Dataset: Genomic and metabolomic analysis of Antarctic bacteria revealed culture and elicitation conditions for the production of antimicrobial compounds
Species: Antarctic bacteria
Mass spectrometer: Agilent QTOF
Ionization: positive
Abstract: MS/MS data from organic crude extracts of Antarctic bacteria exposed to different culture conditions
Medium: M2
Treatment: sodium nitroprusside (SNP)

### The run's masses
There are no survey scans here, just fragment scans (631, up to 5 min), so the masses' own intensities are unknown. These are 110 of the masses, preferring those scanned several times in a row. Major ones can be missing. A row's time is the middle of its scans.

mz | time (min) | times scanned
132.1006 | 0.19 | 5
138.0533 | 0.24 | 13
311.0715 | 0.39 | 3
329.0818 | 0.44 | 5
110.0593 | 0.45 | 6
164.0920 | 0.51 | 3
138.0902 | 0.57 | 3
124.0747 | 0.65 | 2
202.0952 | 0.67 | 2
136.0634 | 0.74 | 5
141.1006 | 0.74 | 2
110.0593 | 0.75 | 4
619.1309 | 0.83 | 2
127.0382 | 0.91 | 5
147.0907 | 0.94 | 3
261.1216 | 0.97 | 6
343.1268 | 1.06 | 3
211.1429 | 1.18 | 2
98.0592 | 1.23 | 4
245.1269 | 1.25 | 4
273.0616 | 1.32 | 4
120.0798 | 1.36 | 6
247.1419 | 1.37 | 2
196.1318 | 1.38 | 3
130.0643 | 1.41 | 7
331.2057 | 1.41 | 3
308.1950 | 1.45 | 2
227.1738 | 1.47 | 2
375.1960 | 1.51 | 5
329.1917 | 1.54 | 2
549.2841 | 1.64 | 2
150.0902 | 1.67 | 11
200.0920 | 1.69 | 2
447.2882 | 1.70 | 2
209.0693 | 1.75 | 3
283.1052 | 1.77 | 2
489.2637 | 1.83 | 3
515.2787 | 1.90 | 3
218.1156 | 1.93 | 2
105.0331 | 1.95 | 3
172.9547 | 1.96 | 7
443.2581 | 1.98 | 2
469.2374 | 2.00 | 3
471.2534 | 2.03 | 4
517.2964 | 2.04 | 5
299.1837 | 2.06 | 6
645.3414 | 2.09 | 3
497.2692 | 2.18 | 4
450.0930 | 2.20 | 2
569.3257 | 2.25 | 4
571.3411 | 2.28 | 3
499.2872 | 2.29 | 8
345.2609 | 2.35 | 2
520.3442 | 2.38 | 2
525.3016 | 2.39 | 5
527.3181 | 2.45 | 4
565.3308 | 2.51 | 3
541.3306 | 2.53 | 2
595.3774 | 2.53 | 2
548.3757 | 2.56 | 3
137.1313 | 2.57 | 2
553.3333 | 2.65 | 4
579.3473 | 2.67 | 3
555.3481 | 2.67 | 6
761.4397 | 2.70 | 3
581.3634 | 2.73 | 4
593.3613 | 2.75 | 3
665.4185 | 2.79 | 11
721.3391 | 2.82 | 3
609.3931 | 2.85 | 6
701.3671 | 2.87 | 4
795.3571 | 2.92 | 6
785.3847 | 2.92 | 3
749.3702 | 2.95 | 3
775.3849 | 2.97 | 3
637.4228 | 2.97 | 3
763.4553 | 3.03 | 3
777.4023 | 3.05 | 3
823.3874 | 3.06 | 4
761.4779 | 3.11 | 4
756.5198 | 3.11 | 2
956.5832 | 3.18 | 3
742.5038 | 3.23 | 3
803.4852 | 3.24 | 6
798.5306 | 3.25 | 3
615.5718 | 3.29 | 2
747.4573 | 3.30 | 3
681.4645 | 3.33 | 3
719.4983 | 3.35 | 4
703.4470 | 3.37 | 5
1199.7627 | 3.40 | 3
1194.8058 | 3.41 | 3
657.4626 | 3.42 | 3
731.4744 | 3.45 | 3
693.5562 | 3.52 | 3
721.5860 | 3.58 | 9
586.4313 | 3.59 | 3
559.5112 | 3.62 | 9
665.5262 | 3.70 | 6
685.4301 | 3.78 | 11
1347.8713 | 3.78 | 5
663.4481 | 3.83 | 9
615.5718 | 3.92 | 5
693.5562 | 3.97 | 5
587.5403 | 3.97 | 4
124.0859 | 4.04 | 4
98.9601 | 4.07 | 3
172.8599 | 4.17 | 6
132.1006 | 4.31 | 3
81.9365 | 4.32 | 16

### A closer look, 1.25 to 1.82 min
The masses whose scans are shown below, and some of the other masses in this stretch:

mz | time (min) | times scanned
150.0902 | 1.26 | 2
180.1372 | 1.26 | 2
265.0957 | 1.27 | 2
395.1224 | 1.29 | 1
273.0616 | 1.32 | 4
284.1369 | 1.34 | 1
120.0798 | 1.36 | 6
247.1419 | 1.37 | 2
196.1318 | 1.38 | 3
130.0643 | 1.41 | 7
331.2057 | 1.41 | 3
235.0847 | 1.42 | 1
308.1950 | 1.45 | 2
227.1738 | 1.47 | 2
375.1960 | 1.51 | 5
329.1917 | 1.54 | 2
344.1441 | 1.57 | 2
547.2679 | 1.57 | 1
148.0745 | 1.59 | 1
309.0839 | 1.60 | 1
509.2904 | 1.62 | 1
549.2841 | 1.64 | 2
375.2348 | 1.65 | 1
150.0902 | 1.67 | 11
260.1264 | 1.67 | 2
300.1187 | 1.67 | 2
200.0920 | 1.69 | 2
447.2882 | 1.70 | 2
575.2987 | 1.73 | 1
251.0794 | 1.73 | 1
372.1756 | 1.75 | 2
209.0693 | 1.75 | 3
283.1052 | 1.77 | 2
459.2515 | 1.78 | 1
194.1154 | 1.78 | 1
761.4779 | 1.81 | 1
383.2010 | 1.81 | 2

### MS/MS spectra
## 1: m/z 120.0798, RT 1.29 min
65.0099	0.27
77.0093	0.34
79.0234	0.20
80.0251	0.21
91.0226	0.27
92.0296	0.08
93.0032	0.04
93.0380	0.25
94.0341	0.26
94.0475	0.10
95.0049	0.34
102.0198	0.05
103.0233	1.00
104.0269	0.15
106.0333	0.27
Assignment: Ion formula probably C8H10N+. This scan alone may not settle the call.

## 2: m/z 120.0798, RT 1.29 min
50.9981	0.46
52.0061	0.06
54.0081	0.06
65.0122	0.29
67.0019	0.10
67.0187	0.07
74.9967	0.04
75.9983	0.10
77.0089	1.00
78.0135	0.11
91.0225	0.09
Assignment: Ion formula probably C8H10N+. This scan alone may not settle the call. Much of the strong signal is not assigned to this ion.

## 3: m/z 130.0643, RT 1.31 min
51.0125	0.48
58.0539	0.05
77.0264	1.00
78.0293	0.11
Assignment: C9H8N+; most likely C9H7N as [M+H]+. No structure assigned. This scan alone may not settle the call. Confidence 0.90.
Candidates for C9H7N [M+H]+, with the chance of each: Quinoline, c1ccc2ncccc2c1, p=0.28; Isoquinoline, c1ccc2cnccc2c1, p=0.05; something else, p=0.67

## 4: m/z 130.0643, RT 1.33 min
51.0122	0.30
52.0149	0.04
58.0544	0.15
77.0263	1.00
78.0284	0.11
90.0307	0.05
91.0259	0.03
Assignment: Ion formula probably C9H8N+. Confidence 0.53.
Candidates for C9H7N [M+H]+, with the chance of each: Quinoline, c1ccc2ncccc2c1, p=0.22; something else, p=0.78

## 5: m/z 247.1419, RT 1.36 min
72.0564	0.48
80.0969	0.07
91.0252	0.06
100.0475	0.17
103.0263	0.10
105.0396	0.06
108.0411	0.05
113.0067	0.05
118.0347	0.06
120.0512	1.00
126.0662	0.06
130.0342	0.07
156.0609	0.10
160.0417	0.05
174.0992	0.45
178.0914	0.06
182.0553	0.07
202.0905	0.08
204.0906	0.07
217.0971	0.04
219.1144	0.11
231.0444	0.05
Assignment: Ion formula probably C14H19N2O2+. This scan alone may not settle the call. Much of the strong signal is not assigned to this ion.

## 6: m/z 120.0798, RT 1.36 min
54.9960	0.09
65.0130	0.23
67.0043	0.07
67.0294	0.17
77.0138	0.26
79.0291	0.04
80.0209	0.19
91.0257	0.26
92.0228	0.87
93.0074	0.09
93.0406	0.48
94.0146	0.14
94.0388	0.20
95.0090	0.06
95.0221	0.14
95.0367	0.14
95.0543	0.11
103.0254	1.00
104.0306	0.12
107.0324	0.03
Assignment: Ion formula probably C8H10N+. This scan alone may not settle the call.

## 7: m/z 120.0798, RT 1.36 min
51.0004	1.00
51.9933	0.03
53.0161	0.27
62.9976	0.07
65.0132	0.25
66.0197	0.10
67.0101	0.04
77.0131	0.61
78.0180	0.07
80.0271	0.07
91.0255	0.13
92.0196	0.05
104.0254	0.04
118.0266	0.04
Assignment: Ion formula probably C8H10N+. This scan alone may not settle the call. Much of the strong signal is not assigned to this ion.

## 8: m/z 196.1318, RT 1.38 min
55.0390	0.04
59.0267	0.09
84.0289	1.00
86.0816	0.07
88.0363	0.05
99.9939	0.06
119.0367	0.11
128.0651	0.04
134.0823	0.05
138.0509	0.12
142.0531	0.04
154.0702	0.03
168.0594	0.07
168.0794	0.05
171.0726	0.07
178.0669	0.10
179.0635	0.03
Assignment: Ion formula C11H18NO2+; adduct and structure open. This scan alone may not settle the call. Much of the strong signal is not assigned to this ion.

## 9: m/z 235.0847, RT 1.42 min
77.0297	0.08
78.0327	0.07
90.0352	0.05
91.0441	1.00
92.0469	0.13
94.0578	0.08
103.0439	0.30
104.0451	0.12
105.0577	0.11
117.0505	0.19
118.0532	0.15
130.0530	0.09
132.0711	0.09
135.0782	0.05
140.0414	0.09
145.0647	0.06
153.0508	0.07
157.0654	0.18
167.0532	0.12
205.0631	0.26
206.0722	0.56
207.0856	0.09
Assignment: Ion formula C15H11N2O+; adduct and structure open. This scan alone may not settle the call. Much of the strong signal is not assigned to this ion.

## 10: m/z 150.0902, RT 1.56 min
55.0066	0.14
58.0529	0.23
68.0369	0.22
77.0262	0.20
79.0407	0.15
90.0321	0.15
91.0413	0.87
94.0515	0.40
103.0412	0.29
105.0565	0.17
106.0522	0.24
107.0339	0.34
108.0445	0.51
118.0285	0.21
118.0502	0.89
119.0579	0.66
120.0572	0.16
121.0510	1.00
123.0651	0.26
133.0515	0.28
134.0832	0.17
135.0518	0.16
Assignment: Ion formula probably C9H12NO+. Much of the strong signal is not assigned to this ion.

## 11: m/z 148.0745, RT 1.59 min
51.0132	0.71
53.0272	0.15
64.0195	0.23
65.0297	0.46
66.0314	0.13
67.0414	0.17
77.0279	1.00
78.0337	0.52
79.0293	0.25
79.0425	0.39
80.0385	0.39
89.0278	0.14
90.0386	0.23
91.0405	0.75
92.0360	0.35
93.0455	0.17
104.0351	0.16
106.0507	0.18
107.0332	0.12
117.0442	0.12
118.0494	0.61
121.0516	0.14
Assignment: Ion formula probably C9H10NO+. This scan alone may not settle the call. Much of the strong signal is not assigned to this ion.

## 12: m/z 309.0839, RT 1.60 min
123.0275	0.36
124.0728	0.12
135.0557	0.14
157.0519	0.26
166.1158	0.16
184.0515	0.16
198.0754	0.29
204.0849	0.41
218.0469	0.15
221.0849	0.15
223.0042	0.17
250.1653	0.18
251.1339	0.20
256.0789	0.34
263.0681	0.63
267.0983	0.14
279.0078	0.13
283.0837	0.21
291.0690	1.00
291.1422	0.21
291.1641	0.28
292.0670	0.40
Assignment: Ion formula probably C17H13N2O4+. This scan alone may not settle the call.

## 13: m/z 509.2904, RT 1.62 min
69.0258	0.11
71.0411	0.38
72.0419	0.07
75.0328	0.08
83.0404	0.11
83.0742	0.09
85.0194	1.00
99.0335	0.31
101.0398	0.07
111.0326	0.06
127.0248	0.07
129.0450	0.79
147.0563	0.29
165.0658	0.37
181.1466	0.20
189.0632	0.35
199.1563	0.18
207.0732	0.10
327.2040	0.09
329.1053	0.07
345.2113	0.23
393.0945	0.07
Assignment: No confident formula. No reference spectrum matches.

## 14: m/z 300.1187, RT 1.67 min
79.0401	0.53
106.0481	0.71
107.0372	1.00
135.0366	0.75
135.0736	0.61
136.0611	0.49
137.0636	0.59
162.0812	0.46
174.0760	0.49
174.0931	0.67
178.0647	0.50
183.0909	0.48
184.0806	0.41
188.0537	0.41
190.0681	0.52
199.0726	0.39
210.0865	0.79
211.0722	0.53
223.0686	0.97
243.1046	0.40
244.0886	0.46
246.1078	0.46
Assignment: Small ions: 106.0481 C3H8NO3+. Candidate ion formulas, none certain: C10H23NO7P+ 0.13. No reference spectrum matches.

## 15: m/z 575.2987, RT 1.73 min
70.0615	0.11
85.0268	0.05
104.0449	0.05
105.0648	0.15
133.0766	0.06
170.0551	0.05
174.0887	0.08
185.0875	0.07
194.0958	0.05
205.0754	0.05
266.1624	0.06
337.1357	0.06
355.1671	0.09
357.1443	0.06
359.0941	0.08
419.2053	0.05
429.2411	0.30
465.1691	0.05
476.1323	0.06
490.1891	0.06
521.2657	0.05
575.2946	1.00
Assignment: Neutral losses: 3 H2O to 521.2657, C6H10O4 to 429.2411. No confident formula. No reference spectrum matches.

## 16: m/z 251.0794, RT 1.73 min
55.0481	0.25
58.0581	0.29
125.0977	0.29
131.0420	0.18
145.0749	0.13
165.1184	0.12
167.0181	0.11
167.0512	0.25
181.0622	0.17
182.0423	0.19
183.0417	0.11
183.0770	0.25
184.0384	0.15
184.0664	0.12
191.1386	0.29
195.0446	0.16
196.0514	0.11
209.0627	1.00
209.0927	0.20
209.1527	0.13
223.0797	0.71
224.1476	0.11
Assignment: Ion formula C15H11N2O2+; adduct and structure open. This scan alone may not settle the call. Much of the strong signal is not assigned to this ion.

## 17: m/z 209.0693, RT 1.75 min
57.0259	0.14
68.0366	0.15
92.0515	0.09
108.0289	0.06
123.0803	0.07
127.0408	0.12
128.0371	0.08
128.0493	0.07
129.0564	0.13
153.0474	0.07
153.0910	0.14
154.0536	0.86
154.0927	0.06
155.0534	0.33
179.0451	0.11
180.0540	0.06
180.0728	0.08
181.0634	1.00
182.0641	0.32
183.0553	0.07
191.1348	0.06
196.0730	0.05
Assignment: Ion formula probably C13H9N2O+. This scan alone may not settle the call.

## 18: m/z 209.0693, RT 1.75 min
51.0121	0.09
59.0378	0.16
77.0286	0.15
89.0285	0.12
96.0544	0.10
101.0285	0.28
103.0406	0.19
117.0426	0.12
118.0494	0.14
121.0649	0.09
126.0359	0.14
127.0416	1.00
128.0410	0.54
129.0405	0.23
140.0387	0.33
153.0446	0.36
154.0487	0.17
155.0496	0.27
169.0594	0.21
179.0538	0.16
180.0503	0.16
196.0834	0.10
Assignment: Ion formula probably C13H9N2O+. This scan alone may not settle the call. Much of the strong signal is not assigned to this ion.

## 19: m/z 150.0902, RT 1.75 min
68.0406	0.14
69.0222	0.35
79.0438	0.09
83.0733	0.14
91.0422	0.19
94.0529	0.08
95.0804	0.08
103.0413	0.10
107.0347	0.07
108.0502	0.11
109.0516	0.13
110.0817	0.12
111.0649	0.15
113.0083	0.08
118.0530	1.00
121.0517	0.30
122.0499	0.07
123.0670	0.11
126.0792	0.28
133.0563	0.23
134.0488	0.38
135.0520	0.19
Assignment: Ion formula C9H12NO+; adduct and structure open. This scan alone may not settle the call.

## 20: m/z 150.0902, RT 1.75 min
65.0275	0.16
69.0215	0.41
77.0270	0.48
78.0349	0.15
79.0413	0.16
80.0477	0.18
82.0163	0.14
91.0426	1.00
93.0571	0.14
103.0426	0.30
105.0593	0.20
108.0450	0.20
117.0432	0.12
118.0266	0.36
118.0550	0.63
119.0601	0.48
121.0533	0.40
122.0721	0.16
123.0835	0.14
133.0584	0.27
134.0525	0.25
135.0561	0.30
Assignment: Ion formula probably C9H12NO+. Confidence 0.55.
Fragment ions: 108.0450 C6H6NO+; 80.0477 C5H6N+; 78.0349 C5H4N+

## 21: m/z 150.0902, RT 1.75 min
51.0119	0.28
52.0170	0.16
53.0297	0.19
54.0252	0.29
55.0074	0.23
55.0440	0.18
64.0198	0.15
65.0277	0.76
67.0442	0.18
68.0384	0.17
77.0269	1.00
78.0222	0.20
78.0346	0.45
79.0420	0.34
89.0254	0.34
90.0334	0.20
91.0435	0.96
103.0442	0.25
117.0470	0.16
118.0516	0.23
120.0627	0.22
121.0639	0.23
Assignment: Ion formula probably C9H12NO+. This scan alone may not settle the call. Much of the strong signal is not assigned to this ion.

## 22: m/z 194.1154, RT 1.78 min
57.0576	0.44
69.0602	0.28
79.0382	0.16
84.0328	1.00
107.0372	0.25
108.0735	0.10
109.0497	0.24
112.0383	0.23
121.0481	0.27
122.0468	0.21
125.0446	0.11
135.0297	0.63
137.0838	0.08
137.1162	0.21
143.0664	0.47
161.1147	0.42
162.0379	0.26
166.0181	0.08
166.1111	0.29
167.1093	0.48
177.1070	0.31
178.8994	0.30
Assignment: Ion formula probably C11H16NO2+. This scan alone may not settle the call. Much of the strong signal is not assigned to this ion.

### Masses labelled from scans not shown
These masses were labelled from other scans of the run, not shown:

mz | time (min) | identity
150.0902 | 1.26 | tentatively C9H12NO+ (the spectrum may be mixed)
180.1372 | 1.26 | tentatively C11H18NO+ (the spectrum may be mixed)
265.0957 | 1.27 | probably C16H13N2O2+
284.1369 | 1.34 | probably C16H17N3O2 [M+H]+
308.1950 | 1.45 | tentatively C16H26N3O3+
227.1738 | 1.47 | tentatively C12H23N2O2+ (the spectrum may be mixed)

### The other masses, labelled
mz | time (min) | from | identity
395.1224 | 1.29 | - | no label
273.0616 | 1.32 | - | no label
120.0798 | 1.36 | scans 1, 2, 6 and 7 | tentatively C8H10N+
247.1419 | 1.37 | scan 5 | tentatively C14H19N2O2+ (the spectrum may be mixed)
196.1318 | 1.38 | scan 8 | probably C11H18NO2+ (the spectrum may be mixed)
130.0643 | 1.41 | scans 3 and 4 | probably C9H7N [M+H]+
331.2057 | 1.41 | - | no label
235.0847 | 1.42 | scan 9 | probably C15H11N2O+ (the spectrum may be mixed)
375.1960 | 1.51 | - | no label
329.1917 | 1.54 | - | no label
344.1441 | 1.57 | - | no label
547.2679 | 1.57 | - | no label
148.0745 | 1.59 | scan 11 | tentatively C9H10NO+ (the spectrum may be mixed)
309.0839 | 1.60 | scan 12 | tentatively C17H13N2O4+
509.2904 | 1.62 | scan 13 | no label
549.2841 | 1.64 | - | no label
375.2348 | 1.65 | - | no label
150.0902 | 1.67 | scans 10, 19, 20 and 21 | tentatively C9H12NO+ (the spectrum may be mixed)
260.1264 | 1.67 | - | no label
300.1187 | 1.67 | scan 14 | no label
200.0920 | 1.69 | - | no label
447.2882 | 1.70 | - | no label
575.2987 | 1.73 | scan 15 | no label
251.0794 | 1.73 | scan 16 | probably C15H11N2O2+ (the spectrum may be mixed)
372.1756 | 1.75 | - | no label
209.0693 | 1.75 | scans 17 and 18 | tentatively C13H9N2O+
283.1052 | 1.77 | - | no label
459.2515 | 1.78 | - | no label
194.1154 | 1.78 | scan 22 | tentatively C11H16NO2+ (the spectrum may be mixed)
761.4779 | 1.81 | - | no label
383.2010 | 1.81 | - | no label